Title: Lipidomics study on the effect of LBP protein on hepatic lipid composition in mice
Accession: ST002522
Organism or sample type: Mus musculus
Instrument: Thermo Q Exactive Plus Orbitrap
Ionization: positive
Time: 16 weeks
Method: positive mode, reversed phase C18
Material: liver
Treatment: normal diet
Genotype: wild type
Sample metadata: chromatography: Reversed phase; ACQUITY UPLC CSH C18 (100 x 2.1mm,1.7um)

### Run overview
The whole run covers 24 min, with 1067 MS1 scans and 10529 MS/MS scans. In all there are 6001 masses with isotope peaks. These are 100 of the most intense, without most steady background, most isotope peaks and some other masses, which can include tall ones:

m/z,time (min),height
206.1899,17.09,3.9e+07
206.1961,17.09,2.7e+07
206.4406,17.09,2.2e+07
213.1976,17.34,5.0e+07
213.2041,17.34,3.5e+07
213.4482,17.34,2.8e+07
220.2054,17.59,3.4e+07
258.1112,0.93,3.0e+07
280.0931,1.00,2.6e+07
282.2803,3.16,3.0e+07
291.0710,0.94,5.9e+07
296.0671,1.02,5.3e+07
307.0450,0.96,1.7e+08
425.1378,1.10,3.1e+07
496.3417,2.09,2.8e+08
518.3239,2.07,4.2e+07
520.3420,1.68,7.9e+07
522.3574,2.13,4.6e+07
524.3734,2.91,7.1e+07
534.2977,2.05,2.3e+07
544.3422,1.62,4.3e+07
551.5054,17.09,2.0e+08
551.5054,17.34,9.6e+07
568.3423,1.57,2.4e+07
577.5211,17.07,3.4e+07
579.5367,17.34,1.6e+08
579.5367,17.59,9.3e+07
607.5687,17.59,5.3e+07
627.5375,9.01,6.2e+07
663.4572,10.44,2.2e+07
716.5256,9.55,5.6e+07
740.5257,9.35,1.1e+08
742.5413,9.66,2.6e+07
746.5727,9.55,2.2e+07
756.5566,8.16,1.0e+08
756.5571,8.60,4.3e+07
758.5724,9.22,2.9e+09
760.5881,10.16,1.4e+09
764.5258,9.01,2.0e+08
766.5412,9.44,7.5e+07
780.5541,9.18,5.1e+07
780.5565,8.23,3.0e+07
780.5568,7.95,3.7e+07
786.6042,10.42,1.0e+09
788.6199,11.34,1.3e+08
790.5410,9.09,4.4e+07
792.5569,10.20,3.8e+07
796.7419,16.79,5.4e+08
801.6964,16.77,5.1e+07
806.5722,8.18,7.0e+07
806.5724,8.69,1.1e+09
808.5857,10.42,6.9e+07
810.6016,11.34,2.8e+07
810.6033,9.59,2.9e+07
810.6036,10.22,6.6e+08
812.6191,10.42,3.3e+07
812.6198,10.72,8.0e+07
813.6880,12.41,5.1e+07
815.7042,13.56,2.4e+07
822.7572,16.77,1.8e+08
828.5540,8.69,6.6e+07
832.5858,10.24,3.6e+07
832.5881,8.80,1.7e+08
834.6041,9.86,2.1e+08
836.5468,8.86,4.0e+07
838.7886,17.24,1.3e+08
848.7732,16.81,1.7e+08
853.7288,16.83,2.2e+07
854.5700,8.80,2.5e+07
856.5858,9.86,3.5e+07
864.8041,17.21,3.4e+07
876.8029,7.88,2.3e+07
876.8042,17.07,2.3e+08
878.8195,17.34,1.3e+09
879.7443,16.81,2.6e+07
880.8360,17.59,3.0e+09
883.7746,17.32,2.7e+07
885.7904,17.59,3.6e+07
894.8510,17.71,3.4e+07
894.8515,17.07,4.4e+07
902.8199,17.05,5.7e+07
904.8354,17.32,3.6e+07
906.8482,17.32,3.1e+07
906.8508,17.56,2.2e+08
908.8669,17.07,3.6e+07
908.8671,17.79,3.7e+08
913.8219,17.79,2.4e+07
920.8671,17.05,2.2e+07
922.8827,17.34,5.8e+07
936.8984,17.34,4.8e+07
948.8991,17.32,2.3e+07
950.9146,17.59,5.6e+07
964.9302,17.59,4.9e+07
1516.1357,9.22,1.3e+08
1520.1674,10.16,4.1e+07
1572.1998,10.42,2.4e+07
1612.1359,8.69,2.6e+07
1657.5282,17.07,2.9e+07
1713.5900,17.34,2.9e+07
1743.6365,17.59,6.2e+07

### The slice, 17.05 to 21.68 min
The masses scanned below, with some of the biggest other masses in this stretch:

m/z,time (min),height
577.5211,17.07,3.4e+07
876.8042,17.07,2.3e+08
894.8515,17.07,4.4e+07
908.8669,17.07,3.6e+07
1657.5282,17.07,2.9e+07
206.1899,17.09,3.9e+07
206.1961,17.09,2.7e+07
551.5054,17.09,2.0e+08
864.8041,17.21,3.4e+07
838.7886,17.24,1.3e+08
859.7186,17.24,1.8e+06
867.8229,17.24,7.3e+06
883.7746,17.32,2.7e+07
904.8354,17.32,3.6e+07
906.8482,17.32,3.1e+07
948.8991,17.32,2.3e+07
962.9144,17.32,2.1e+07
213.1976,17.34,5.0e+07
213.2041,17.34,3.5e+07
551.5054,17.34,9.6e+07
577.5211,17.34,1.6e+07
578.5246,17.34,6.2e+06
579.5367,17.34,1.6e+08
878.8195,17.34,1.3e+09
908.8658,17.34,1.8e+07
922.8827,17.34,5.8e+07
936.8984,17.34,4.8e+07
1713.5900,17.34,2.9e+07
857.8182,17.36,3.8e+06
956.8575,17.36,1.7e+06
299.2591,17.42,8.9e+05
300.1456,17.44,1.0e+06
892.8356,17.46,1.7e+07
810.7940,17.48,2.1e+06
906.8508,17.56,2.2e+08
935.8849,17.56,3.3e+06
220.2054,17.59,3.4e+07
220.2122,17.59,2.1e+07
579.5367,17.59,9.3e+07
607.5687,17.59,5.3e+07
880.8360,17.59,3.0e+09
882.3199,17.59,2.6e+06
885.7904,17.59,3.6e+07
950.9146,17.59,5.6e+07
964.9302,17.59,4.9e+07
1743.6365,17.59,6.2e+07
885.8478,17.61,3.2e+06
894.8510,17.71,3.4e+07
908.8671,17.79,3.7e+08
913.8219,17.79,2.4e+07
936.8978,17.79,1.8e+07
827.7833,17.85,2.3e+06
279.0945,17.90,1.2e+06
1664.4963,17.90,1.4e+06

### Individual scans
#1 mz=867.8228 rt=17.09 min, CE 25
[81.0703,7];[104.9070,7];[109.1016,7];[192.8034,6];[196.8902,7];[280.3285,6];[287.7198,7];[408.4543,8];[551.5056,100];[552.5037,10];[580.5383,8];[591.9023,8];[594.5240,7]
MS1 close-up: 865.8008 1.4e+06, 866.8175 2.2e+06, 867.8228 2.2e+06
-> Tentative composition C54H108NO6+. The selected precursor is its M+1 isotope peak.

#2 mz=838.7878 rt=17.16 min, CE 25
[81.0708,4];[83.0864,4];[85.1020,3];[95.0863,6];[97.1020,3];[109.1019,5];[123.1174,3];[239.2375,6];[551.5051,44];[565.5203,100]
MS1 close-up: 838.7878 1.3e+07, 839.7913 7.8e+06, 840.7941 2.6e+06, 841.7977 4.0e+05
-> Lipid: TG 49:0 (C52H100O6, [M+NH4]+).
Annotated peaks:
  m/z 83.0864 C6H11+
  m/z 95.0863 C7H11+
  m/z 109.1019 C8H13+

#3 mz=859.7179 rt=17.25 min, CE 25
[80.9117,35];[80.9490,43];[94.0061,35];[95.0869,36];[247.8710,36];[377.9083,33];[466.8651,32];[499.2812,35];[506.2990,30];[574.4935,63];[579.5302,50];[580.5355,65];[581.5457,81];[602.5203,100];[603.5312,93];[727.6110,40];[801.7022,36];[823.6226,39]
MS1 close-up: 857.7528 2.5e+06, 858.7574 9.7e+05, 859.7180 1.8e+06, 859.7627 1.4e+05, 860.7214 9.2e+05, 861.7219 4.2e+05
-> Appears at about the same time as scan 2, and together they fit one molecule, C52H100O6, as [M+NH4]+ there and [M+K]+ here. The ion is then C52H100KO6+.

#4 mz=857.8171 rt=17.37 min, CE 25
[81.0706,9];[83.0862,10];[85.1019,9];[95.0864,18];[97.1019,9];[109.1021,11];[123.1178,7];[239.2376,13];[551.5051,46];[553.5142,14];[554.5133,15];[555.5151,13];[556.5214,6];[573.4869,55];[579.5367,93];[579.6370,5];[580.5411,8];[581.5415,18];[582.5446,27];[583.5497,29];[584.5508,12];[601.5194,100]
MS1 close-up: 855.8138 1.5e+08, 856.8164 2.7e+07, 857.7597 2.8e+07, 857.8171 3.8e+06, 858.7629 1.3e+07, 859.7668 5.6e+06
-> By mass alone: 123.1178 C9H15+, 109.1021 C8H13+, 97.1019 C7H13+, 95.0864 C7H11+, 85.1019 C6H13+, 83.0862 C6H11+, 81.0706 C6H9+. The spectrum may be mixed.

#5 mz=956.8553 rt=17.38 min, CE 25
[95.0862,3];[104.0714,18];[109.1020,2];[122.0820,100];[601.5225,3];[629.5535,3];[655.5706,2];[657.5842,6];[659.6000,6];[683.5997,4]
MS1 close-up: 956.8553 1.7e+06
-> By mass alone: 122.0820 C4H12NO3+, 104.0714 C4H10NO2+.

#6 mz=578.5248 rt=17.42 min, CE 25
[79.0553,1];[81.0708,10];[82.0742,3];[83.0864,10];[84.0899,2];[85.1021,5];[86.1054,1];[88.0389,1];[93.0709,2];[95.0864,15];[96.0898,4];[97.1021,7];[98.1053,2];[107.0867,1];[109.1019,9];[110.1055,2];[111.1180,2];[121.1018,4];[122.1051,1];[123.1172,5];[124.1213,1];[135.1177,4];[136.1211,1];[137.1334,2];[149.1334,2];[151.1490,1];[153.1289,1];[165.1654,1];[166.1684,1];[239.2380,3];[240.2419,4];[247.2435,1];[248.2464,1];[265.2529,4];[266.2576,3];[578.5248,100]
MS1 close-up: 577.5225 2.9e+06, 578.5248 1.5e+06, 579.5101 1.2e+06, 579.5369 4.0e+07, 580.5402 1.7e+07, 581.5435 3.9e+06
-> By mass alone: 153.1289 C10H17O+, 151.1490 C11H19+, 149.1334 C11H17+, 137.1334 C10H17+, 135.1177 C10H15+, 121.1018 C9H13+, 111.1180 C8H15+, 109.1019 C8H13+, 107.0867 C8H11+, 97.1021 C7H13+, 95.0864 C7H11+, 93.0709 C7H9+, 85.1021 C6H13+, 83.0864 C6H11+, 81.0708 C6H9+, 79.0553 C6H7+.

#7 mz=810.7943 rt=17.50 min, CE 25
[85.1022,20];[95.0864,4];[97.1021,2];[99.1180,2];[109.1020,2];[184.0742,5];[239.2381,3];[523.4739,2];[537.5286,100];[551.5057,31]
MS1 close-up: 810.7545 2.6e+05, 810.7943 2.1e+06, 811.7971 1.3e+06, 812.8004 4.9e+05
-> Tentative composition C51H104NO5+.
Annotated peaks:
  m/z 85.1022 C6H13+
  m/z 537.5286 C35H69O3+

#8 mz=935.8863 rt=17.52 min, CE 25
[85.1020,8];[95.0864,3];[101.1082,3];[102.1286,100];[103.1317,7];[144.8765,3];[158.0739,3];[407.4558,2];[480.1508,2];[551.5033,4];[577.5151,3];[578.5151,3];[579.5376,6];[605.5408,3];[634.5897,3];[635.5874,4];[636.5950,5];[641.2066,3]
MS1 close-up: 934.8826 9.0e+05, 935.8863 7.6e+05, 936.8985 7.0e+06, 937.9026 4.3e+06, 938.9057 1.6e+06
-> Ion formula C59H116NO6+; adduct and structure open. The selected precursor is its M+1 isotope peak.

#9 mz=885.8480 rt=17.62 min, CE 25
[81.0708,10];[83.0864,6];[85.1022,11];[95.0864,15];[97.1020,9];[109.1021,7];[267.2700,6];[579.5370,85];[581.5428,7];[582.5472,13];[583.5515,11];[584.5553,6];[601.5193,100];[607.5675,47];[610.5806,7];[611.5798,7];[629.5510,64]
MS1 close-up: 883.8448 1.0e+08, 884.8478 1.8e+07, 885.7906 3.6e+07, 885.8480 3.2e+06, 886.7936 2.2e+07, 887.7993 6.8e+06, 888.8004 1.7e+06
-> By mass alone: 109.1021 C8H13+, 97.1020 C7H13+, 95.0864 C7H11+, 85.1022 C6H13+, 83.0864 C6H11+, 81.0708 C6H9+. The spectrum may be mixed.

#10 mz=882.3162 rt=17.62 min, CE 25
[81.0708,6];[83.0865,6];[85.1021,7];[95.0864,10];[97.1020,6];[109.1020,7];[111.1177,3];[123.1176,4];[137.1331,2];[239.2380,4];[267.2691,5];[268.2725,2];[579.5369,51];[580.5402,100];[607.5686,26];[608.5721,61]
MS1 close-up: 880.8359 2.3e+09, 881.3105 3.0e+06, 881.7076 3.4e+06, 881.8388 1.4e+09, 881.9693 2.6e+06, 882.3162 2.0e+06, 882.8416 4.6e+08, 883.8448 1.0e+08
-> By mass alone: 109.1020 C8H13+, 97.1020 C7H13+, 95.0864 C7H11+, 85.1021 C6H13+, 83.0865 C6H11+, 81.0708 C6H9+. The spectrum may be mixed.

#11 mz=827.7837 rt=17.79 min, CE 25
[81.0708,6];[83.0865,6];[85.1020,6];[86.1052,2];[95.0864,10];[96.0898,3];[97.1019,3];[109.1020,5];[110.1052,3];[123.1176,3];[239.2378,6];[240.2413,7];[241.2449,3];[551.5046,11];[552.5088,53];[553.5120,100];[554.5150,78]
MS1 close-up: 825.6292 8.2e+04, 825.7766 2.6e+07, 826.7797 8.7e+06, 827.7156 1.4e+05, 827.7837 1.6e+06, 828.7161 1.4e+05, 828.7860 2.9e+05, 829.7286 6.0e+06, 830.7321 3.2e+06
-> By mass alone: 109.1020 C8H13+, 95.0864 C7H11+, 85.1020 C6H13+, 83.0865 C6H11+, 81.0708 C6H9+.

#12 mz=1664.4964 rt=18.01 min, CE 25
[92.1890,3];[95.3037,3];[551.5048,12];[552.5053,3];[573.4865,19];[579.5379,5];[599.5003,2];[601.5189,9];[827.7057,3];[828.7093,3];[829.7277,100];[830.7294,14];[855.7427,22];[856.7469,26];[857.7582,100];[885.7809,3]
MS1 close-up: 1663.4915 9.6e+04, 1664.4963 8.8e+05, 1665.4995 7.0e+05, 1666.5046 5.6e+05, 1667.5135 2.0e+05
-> Tentative composition C104H200NaO12+. Another ion of the same compound would help confirm this. Some main peaks are unassigned, so the spectrum may be mixed.

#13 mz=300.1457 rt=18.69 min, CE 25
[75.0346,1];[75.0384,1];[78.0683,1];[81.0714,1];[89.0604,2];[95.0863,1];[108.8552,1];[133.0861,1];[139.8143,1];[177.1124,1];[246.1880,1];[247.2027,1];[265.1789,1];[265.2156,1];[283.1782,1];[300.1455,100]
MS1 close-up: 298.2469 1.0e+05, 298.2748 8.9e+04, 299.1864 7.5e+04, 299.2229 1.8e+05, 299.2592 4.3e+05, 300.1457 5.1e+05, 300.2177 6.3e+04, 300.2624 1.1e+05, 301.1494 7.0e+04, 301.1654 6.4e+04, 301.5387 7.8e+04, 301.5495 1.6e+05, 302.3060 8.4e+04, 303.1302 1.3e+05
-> Tentative composition C14H22NO6+. The call may need more than this one scan.

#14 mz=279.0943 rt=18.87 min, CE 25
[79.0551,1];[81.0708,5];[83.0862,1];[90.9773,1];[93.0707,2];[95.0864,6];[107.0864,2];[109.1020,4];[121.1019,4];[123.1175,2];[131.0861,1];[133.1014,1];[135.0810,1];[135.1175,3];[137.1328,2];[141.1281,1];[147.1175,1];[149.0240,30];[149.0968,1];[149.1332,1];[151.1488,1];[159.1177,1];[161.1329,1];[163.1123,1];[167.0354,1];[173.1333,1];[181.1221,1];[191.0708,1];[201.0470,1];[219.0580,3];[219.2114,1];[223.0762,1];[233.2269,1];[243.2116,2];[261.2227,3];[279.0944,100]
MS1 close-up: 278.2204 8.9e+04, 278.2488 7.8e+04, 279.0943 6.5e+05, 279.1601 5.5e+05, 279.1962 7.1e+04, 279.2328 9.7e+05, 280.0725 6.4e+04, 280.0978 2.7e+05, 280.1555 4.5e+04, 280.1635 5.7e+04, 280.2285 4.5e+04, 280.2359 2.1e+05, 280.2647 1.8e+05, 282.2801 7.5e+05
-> Tentative composition C18H16OP+. The spectrum may be mixed.

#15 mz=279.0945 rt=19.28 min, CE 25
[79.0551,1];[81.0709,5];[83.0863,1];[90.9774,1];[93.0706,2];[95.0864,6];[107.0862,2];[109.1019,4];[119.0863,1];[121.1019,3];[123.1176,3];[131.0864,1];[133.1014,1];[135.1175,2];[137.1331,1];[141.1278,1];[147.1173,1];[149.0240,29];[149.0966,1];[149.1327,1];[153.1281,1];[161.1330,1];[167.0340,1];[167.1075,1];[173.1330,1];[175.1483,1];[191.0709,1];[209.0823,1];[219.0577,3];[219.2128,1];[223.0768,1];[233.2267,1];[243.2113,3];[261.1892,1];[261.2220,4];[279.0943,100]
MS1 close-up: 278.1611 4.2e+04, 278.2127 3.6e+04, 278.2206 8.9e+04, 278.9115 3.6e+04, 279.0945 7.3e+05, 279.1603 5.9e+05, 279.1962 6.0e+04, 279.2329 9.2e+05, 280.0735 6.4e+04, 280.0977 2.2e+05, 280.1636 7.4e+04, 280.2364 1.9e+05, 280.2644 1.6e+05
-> Tentative composition C18H16OP+. The spectrum may be mixed.

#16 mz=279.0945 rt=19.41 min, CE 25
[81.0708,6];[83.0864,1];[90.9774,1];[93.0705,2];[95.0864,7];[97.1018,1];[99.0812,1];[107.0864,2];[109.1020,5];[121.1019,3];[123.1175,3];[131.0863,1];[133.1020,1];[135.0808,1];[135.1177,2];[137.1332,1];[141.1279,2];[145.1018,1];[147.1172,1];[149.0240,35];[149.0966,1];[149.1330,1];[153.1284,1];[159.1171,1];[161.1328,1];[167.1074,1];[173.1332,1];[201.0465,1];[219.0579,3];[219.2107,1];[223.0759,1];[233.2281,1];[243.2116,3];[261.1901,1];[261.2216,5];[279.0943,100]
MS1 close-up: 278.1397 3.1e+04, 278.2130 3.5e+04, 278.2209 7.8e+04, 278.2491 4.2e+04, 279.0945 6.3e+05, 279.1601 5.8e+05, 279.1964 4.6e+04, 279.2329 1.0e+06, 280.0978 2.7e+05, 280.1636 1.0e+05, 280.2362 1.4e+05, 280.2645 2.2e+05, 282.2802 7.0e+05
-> Tentative composition C18H16OP+. The spectrum may be mixed.

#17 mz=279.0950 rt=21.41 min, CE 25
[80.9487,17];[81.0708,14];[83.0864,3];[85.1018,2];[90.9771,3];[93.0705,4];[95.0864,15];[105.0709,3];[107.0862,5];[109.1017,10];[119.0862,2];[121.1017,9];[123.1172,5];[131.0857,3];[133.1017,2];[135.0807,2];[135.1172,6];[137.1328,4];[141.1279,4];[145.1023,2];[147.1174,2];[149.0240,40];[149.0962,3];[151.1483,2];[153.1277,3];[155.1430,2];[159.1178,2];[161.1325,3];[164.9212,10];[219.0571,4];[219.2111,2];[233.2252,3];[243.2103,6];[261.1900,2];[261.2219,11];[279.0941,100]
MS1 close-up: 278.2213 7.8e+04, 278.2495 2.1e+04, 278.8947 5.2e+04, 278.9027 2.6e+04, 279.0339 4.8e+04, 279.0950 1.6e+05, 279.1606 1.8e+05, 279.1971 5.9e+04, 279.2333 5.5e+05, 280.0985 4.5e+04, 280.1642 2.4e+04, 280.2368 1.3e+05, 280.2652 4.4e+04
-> By mass alone: 95.0864 C7H11+, 93.0705 C7H9+, 85.1018 C6H13+, 83.0864 C6H11+, 81.0708 C6H9+. The spectrum may be mixed.

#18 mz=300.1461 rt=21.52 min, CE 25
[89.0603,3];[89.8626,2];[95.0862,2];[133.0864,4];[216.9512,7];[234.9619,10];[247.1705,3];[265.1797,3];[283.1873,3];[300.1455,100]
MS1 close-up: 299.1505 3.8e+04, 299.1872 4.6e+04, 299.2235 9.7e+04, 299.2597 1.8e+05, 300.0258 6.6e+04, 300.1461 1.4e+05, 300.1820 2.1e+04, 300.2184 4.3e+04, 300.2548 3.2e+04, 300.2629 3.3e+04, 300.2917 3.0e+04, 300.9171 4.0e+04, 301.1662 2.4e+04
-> By mass alone: 95.0862 C7H11+, 89.0603 C4H9O2+. The spectrum may be mixed.

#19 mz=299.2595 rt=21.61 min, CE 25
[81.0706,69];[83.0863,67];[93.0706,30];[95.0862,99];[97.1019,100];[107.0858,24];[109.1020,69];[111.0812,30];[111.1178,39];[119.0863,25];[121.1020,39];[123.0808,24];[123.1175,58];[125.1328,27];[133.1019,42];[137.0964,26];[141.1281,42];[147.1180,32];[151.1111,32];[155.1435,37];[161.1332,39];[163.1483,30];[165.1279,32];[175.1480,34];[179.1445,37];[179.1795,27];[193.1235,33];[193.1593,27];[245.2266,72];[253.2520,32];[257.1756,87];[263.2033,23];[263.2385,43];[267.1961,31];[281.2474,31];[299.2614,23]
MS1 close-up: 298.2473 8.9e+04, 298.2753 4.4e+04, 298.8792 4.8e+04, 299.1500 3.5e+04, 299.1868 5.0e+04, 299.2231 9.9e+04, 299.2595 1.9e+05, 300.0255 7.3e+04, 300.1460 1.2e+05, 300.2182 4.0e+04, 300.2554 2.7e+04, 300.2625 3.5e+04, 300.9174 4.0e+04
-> Ion C18H35O3+, likely [M+H]+ of C18H34O3; structure open. The spectrum may be mixed.
Ranked candidates for C18H34O3 [M+H]+:
  FA 18:1+1O, CCCCCCCCC1OC1CCCCCCCC(=O)O: 0.15
  10-Oxooctadecanoic acid, CCCCCCCCC(=O)CCCCCCCCC(=O)O: 0.05
  12-Oxooctadecanoic acid, CCCCCCC(=O)CCCCCCCCCCC(=O)O: 0.04
  other: 0.76
Annotated peaks:
  m/z 81.0706 C6H9+
  m/z 83.0863 C6H11+
  m/z 93.0706 C7H9+
  m/z 95.0862 C7H11+
  m/z 97.1019 C7H13+
  m/z 107.0858 C8H11+
  m/z 109.1020 C8H13+
  m/z 111.0812 C7H11O+
  m/z 111.1178 C8H15+
  m/z 119.0863 C9H11+
  m/z 121.1020 C9H13+
  m/z 123.0808 C8H11O+
  m/z 123.1175 C9H15+
  m/z 125.1328 C9H17+
  m/z 133.1019 C10H13+
  m/z 137.0964 C9H13O+
  m/z 141.1281 C9H17O+
  m/z 147.1180 C11H15+
  m/z 155.1435 C10H19O+
  m/z 161.1332 C12H17+
  m/z 263.2385 C18H31O+ (2 H2O lost)
  m/z 299.2614 C18H35O3+ precursor

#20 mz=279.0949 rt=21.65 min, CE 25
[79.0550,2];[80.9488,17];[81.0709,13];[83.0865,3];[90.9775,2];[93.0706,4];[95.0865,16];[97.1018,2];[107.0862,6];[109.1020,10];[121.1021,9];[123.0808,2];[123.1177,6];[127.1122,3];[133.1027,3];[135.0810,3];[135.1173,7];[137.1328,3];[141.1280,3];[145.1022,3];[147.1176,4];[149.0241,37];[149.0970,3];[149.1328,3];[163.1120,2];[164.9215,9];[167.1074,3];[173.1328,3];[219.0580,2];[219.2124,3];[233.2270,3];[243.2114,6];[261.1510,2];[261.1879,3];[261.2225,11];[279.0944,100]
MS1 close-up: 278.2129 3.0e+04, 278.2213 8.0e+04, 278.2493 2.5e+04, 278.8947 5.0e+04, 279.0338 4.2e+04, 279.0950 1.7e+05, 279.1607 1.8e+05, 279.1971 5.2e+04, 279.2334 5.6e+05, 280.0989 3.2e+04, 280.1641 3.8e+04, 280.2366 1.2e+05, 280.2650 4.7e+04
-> By mass alone: 97.1018 C7H13+, 95.0865 C7H11+, 93.0706 C7H9+, 83.0865 C6H11+, 81.0709 C6H9+, 79.0550 C6H7+. The spectrum may be mixed.

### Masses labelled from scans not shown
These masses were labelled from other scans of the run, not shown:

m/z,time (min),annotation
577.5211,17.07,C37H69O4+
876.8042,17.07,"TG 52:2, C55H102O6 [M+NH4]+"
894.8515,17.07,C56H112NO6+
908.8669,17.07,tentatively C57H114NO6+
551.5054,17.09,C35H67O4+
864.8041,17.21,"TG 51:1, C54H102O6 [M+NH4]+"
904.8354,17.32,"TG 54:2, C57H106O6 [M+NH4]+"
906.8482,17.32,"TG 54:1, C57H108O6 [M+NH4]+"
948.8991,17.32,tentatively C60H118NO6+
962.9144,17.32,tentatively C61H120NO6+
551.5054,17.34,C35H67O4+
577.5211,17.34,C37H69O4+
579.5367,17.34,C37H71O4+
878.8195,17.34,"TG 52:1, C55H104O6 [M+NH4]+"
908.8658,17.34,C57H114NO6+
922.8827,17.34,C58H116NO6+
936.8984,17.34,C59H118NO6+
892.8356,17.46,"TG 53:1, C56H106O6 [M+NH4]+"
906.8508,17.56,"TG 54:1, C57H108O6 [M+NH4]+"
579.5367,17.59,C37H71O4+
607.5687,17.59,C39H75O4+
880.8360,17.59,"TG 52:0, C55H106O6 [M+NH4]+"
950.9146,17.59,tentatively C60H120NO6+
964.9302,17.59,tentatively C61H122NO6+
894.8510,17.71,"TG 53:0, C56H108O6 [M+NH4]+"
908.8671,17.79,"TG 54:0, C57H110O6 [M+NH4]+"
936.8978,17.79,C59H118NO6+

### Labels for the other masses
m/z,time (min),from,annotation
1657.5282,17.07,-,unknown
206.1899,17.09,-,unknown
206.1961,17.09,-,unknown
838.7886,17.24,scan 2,"TG 49:0, C52H100O6 [M+NH4]+"
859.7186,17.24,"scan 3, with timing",probably [M+K]+ of the molecule that gives 838.7886 (TG 49:0)
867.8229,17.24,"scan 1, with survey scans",probably an isotope peak of 866.8177
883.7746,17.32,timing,probably [M+Na]+ of the molecule that gives 878.8195 (TG 52:1)
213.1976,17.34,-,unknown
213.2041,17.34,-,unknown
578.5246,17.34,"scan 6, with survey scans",probably an isotope peak of 577.5211
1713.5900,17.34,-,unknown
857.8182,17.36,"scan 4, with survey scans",probably an isotope peak of 852.8047
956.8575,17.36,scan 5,unknown
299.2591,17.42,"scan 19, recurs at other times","probably C18H34O3 [M+H]+ (the spectrum may be mixed) (perhaps background, or a peak's tail)"
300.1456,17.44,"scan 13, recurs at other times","tentatively C14H22NO6+ (perhaps background, or a peak's tail)"
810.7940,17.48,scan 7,tentatively C51H104NO5+
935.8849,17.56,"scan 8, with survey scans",probably an isotope peak of 934.8830
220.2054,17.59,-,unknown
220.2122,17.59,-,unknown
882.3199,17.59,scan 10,unknown
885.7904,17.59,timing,probably [M+Na]+ of the molecule that gives 880.8360 (TG 52:0)
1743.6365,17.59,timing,probably [2M+NH4]+ of the molecule that gives 880.8360 (TG 52:0)
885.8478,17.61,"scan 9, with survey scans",probably an isotope peak of 880.8360
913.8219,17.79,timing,probably [M+Na]+ of the molecule that gives 908.8671 (TG 54:0)
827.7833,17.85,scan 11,unknown
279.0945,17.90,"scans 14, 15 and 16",tentatively C18H16OP+ (the spectrum may be mixed)
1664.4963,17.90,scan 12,tentatively C104H200NaO12+ (the spectrum may be mixed)

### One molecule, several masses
- At 17.24 min, 2 masses probably come from one molecule, TG 49:0 (C52H100O6): 838.7886 [M+NH4]+ and 859.7186 [M+K]+.
- At 17.34 min, 2 masses probably come from one molecule, TG 52:1 (C55H104O6): 878.8195 [M+NH4]+ and 883.7746 [M+Na]+.
- At 17.59 min, 3 masses probably come from one molecule, TG 52:0 (C55H106O6): 880.8360 [M+NH4]+, 885.7904 [M+Na]+ and 1743.6365 [2M+NH4]+.
- At 17.79 min, 2 masses probably come from one molecule, TG 54:0 (C57H110O6): 908.8671 [M+NH4]+ and 913.8219 [M+Na]+.